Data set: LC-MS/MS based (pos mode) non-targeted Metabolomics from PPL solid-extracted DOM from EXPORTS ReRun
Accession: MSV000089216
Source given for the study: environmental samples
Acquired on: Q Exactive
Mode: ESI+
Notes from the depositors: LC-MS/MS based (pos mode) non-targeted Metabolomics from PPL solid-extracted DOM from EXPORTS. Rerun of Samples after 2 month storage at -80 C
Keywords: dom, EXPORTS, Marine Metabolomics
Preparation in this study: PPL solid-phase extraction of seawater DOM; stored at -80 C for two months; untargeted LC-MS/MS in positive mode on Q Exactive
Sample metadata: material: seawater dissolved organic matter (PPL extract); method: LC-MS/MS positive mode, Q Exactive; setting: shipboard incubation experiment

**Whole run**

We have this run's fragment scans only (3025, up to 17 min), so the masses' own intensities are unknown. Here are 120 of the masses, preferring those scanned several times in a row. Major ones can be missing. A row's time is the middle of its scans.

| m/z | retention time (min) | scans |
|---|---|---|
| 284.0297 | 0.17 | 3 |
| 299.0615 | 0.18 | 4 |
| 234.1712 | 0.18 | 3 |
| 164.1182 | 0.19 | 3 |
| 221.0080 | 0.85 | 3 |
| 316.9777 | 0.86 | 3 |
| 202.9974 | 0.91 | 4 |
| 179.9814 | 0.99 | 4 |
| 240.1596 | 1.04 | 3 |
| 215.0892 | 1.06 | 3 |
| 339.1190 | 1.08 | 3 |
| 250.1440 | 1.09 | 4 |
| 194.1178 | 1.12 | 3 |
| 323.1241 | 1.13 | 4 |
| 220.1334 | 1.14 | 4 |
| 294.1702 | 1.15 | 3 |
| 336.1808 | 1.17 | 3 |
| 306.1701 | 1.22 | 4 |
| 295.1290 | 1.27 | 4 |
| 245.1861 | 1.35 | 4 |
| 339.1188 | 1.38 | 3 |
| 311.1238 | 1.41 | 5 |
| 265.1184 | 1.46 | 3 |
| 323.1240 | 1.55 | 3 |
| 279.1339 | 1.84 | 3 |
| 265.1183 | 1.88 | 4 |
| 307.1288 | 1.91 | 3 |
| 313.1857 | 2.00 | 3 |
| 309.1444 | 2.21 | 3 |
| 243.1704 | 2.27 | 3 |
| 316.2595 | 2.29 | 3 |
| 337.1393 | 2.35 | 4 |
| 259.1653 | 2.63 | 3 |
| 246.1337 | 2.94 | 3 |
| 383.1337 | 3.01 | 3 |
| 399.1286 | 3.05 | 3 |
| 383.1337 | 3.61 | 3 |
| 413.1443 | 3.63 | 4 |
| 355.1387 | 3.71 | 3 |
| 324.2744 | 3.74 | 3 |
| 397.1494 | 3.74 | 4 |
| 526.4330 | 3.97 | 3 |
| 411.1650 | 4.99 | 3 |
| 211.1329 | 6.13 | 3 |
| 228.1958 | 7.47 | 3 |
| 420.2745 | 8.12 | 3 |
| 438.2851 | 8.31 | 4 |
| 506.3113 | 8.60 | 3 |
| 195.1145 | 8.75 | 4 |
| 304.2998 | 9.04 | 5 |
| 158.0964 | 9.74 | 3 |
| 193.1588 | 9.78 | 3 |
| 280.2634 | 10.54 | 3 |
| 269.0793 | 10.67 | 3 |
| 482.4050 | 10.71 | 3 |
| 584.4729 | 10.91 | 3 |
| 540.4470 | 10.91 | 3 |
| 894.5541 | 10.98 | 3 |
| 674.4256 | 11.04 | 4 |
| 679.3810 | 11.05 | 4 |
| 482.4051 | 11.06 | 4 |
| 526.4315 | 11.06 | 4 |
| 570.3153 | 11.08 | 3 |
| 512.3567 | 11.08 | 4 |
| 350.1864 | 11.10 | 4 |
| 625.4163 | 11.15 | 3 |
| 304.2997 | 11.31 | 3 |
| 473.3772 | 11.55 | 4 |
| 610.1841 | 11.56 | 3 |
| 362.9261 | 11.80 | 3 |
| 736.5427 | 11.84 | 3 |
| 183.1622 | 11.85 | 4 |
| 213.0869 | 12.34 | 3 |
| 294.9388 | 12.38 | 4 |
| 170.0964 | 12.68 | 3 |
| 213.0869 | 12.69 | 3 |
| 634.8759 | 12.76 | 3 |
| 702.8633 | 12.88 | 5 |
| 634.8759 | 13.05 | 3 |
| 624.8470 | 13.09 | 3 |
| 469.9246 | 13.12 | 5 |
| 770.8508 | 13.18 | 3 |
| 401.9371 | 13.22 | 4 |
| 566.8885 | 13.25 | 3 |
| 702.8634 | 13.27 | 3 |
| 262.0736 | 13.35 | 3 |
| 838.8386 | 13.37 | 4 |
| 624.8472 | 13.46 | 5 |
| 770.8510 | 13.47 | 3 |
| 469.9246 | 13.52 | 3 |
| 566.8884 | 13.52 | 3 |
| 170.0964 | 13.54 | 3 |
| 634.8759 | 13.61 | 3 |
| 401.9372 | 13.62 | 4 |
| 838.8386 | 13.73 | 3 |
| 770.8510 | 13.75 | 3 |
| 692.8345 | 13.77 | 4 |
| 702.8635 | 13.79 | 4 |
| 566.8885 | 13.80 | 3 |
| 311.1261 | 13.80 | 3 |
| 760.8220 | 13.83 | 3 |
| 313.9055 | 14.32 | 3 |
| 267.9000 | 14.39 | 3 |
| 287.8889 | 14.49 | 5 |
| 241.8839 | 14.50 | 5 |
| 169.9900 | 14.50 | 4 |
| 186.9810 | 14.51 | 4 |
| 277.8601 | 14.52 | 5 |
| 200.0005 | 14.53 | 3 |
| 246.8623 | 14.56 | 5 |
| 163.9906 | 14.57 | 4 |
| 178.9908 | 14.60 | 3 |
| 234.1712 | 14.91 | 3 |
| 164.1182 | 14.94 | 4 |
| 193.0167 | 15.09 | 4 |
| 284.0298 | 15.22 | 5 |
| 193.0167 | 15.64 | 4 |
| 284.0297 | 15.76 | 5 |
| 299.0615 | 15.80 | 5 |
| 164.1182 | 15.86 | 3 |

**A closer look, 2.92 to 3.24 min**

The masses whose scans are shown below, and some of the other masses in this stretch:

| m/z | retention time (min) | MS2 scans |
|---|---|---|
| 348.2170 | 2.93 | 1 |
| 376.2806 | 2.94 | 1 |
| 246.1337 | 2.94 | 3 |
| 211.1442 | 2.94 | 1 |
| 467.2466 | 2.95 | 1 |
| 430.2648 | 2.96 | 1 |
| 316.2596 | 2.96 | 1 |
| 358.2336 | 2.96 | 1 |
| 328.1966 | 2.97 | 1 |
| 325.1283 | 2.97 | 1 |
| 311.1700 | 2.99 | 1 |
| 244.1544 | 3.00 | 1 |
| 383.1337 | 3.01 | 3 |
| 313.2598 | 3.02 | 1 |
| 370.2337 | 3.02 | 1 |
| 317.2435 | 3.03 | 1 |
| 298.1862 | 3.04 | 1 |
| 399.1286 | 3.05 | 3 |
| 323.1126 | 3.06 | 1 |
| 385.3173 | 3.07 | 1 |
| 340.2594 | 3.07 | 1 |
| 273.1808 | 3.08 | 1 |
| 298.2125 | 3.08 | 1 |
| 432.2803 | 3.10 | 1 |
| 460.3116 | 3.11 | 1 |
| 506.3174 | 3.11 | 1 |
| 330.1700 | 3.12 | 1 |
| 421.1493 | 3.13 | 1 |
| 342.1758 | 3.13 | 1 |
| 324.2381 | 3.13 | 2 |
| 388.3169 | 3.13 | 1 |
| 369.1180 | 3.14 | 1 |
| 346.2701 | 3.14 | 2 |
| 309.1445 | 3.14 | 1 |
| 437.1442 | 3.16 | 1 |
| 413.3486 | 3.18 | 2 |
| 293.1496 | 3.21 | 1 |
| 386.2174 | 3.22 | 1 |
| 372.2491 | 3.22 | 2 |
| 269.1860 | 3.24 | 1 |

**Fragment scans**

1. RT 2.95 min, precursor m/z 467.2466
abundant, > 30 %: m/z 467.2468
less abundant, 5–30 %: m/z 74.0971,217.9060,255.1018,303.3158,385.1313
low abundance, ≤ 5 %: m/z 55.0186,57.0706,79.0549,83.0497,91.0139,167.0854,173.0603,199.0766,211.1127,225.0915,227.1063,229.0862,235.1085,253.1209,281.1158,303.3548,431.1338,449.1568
Ion formula C19H40NaO11+; adduct and structure open. This ion alone may not settle the call.

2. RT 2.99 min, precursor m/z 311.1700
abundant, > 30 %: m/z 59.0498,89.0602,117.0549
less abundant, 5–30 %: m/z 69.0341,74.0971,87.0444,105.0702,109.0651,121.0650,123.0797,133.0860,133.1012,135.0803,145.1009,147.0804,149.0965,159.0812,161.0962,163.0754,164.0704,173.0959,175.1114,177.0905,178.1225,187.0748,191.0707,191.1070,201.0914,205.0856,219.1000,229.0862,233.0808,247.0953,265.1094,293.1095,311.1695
Ion C13H27O8+, likely [M+H]+ of C13H26O8; structure open.
Peaks: 59.0498 C3H7O+; 69.0341 C4H5O+; 87.0444 C4H7O2+; 89.0602 C4H9O2+; 105.0702 C8H9+; 109.0651 C7H9O+; 117.0549 C5H9O3+; 121.0650 C8H9O+; 133.0860 C6H13O3+; 133.1012 C10H13+; 135.0803 C9H11O+; 145.1009 C11H13+; 147.0804 C10H11O+; 149.0965 C10H13O+; 159.0812 C11H11O+; 161.0962 C11H13O+; 163.0754 C10H11O2+; 175.1114 C12H15O+; 177.0905 C11H13O2+; 191.1070 C12H15O2+; 311.1695 C13H27O8+ precursor
Chance of each structure for C13H26O8 [M+H]+: COC(=O)COCCOCCOCCOCCOCCO 0.15; other 0.85

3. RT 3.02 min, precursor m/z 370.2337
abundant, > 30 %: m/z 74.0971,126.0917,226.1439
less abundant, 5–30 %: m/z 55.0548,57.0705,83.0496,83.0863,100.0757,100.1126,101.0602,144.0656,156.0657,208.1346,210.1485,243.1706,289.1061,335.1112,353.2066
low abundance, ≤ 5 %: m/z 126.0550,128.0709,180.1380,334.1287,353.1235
Tentative composition C18H32N3O5+.
Peaks: 55.0548 C4H7+; 57.0705 C4H9+; 74.0971 C4H12N+; 83.0496 C5H7O+; 83.0863 C6H11+; 100.0757 C5H10NO+; 100.1126 C6H14N+; 101.0602 C5H9O2+; 126.0550 C6H8NO2+; 126.0917 C7H12NO+; 128.0709 C6H10NO2+; 144.0656 C6H10NO3+; 156.0657 C7H10NO3+; 180.1380 C11H18NO+; 208.1346 C12H18NO2+; 210.1485 C12H20NO2+; 226.1439 C12H20NO3+; 243.1706 C12H23N2O3+

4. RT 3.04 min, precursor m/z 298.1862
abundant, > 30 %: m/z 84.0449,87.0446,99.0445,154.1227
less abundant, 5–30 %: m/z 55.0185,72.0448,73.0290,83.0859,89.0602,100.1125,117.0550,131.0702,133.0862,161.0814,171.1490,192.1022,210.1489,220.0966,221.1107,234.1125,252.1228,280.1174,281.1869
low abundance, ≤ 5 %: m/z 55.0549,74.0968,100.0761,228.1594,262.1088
Tentative composition C12H28NO7+.
Peaks: 55.0185 C3H3O+; 55.0549 C4H7+; 73.0290 C3H5O2+; 83.0859 C6H11+; 87.0446 C4H7O2+; 89.0602 C4H9O2+; 99.0445 C5H7O2+; 117.0550 C5H9O3+; 131.0702 C6H11O3+; 133.0862 C6H13O3+; 154.1227 C9H16NO+; 161.0814 C7H13O4+

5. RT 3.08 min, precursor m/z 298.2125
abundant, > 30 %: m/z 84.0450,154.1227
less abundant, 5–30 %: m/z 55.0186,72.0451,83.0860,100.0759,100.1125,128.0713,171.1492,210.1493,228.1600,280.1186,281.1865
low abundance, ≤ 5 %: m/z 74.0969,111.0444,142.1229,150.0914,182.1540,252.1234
Ion C15H28N3O3+, likely [M+H]+ of C15H27N3O3; structure open.
Peaks: 55.0186 C3H3O+; 72.0451 C3H6NO+; 74.0969 C4H12N+; 83.0860 C6H11+; 84.0450 C4H6NO+; 100.0759 C5H10NO+; 100.1125 C6H14N+; 111.0444 C6H7O2+; 128.0713 C6H10NO2+; 142.1229 C8H16NO+; 150.0914 C9H12NO+; 154.1227 C9H16NO+; 171.1492 C9H19N2O+; 182.1540 C11H20NO+; 210.1493 C12H20NO2+ loss of C3H8N2O; 228.1600 C12H22NO3+ loss of C3H6N2; 281.1865 C15H25N2O3+ loss of NH3

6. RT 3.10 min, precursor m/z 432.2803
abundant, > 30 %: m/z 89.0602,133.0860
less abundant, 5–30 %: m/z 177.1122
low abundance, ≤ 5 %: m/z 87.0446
[M+NH4]+ of C18H38O10, probably Nonaethylene glycol, OCCOCCOCCOCCOCCOCCOCCOCCOCCO. Class: Organooxygen compounds.
Peaks: 87.0446 C4H7O2+; 89.0602 C4H9O2+; 133.0860 C6H13O3+; 177.1122 C8H17O4+
Chance of each structure for C18H38O10 [M+NH4]+: Nonaethylene glycol, OCCOCCOCCOCCOCCOCCOCCOCCOCCO 0.88; other 0.12

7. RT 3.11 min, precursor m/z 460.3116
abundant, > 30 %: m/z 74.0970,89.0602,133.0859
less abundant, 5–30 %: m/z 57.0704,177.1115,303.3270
Tentative composition C20H46NO10+.
Peaks: 57.0704 C4H9+; 89.0602 C4H9O2+; 133.0859 C6H13O3+

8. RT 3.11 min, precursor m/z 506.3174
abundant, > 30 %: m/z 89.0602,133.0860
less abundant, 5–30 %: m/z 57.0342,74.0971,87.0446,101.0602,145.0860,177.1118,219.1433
Ion C21H48NO12+, likely [M+NH4]+ of C21H44O12; structure open.
Peaks: 57.0342 C3H5O+; 87.0446 C4H7O2+; 89.0602 C4H9O2+; 101.0602 C5H9O2+; 133.0860 C6H13O3+; 145.0860 C7H13O3+; 177.1118 C8H17O4+
Chance of each structure for C21H44O12 [M+NH4]+: OCCOCCOCCOCCOCCOCC(O)COCCOCCOCCOCCO (in silico) 0.06; OCCOCCOCCOCCOCCOCCOCC(O)COCCOCCOCCO (in silico) 0.06; other 0.88

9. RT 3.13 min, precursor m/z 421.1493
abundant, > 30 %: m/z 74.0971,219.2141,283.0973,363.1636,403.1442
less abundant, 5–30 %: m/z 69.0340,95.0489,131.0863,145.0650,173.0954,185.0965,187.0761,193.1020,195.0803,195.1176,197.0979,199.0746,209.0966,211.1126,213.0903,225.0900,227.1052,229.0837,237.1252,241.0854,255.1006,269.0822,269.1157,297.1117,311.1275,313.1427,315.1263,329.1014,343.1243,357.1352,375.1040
Tentative composition C21H25O9+.

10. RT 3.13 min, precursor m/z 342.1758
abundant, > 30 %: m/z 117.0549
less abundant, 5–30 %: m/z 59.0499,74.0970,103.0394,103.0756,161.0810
Appears at about the same time as scan 5, and together they fit one molecule, C15H27N3O3, as [M+H]+ there and [M+2Na-H]+ here. Going by this scan only: Tentatively COC(=O)COCCOCCOCCOCCOCC(=O)O (C13H24O9, [M+NH4]+). Class: Carboxylic acids and derivatives. This scan alone may not settle the call.
Peaks: 59.0499 C3H7O+; 103.0394 C4H7O3+; 103.0756 C5H11O2+; 117.0549 C5H9O3+; 161.0810 C7H13O4+
Chance of each structure for C13H24O9 [M+NH4]+: COC(=O)COCCOCCOCCOCCOCC(=O)O 0.54; other 0.46

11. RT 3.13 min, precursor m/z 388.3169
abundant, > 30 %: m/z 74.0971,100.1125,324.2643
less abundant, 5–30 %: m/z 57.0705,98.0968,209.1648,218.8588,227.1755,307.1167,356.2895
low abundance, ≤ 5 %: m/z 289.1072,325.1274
Tentative composition C20H42N3O4+.
Peaks: 57.0705 C4H9+; 74.0971 C4H12N+; 98.0968 C6H12N+; 100.1125 C6H14N+; 209.1648 C12H21N2O+; 227.1755 C12H23N2O2+

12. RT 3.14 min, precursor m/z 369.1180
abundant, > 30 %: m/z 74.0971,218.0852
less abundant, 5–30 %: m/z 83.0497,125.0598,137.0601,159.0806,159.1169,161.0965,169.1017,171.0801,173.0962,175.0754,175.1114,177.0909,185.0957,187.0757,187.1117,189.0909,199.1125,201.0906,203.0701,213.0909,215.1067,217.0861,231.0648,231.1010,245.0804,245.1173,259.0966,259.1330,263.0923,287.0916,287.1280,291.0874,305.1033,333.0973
Ion C17H21O9+, likely [M+H]+ of C17H20O9; structure open.
Peaks: 83.0497 C5H7O+; 125.0598 C7H9O2+; 137.0601 C8H9O2+; 159.0806 C11H11O+; 159.1169 C12H15+; 161.0965 C11H13O+; 169.1017 C13H13+; 171.0801 C12H11O+; 173.0962 C12H13O+; 175.0754 C11H11O2+; 175.1114 C12H15O+; 177.0909 C11H13O2+; 185.0957 C13H13O+; 187.0757 C12H11O2+; 187.1117 C13H15O+; 189.0909 C12H13O2+; 199.1125 C14H15O+; 201.0906 C13H13O2+; 203.0701 C12H11O3+; 213.0909 C14H13O2+; 215.1067 C14H15O2+; 217.0861 C13H13O3+; 231.0648 C13H11O4+; 245.1173 C15H17O3+; 259.0966 C15H15O4+; 263.0923 C14H15O5+; 287.0916 C16H15O5+; 291.0874 C15H15O6+ loss of C2H6O3; 305.1033 C16H17O6+ loss of CH2O2 + H2O; 333.0973 C17H17O7+ loss of 2 H2O

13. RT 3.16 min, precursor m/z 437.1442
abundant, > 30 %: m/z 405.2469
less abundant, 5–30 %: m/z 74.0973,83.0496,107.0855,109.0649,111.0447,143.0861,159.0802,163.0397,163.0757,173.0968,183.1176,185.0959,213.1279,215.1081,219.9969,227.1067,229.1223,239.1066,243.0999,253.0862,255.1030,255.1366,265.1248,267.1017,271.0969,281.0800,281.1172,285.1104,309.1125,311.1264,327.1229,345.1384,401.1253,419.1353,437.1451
Tentative composition C21H25O10+. Some main peaks are unassigned, so the spectrum may be mixed.

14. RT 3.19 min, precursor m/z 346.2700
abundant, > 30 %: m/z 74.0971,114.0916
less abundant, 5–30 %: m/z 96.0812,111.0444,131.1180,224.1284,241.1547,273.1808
Formula candidates: C17H36N3O4+, score 0.77. Assuming C17H36N3O4+: assigned product ions: 273.1808 C13H25N2O4+, 131.1180 C6H15N2O+, 114.0916 C6H12NO+, 111.0444 C6H7O2+, 96.0812 C6H10N+, 74.0971 C4H12N+.

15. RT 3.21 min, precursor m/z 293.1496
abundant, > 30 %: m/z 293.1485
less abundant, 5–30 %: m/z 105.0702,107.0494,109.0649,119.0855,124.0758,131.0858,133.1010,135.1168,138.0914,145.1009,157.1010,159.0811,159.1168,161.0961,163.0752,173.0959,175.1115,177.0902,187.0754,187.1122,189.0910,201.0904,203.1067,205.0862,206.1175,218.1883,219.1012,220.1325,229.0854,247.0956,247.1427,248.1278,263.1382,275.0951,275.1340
Precursor loses CH3NO to 248.1278. Small ions: 161.0961 C11H13O+, 159.1168 C12H15+, 138.0914 C8H12NO+, 135.1168 C10H15+, 133.1010 C10H13+, 131.0858 C10H11+, 124.0758 C7H10NO+, 119.0855 C9H11+, 109.0649 C7H9O+, 107.0494 C7H7O+, 105.0702 C8H9+.

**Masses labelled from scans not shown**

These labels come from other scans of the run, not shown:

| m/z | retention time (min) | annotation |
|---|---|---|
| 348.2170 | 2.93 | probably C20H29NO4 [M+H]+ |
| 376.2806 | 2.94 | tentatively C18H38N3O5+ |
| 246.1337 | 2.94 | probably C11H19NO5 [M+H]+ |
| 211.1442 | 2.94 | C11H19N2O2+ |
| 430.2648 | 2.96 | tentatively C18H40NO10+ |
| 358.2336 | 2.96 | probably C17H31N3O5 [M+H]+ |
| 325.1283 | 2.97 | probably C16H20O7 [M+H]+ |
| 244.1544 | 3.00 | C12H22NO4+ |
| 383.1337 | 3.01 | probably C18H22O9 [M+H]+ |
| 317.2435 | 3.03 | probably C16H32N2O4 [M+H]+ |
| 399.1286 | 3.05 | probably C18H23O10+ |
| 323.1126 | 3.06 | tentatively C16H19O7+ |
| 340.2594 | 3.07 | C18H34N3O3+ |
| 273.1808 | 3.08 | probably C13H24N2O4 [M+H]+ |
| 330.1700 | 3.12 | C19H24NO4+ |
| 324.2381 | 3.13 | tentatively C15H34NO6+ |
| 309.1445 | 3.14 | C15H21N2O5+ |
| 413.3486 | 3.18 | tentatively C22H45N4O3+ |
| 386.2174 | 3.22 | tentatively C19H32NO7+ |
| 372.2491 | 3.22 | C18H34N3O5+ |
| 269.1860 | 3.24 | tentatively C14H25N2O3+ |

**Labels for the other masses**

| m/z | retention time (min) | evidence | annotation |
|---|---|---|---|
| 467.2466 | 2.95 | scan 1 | probably C19H40NaO11+ |
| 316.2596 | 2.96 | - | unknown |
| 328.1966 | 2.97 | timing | probably [M+NH4]+ of the molecule that gives 311.1700 (C13H26O8) |
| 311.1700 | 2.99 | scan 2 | probably C13H26O8 [M+H]+ |
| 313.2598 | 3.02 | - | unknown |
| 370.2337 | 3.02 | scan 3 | tentatively C18H32N3O5+ |
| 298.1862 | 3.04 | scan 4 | tentatively C12H28NO7+ |
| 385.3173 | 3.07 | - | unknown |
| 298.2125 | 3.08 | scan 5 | probably C15H27N3O3 [M+H]+ |
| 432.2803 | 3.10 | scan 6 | likely Nonaethylene glycol, C18H38O10 [M+NH4]+, usually a lab contaminant |
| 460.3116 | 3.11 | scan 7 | tentatively C20H46NO10+, in a PEG-type series, so probably a contaminant |
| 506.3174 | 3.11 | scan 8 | probably C21H44O12 [M+NH4]+, in a PEG-type series, so probably a contaminant |
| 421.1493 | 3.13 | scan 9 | tentatively C21H25O9+ |
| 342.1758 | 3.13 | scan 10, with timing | tentatively COC(=O)COCCOCCOCCOCCOCC(=O)O, C13H24O9 [M+NH4]+, usually a lab contaminant, though it may just be [M+2Na-H]+ of the molecule that gives 298.2125 (C15H27N3O3) |
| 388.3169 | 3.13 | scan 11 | tentatively C20H42N3O4+ |
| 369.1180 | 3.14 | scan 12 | probably C17H20O9 [M+H]+ |
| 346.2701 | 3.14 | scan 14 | unknown |
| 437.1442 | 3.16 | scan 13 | tentatively C21H25O10+ (the spectrum may be mixed) |
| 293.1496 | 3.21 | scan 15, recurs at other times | unknown (perhaps background, or a peak's tail) |

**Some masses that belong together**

- At 2.99 min, 2 masses probably come from one molecule, C13H26O8: 311.1700 [M+H]+ and 328.1966 [M+NH4]+.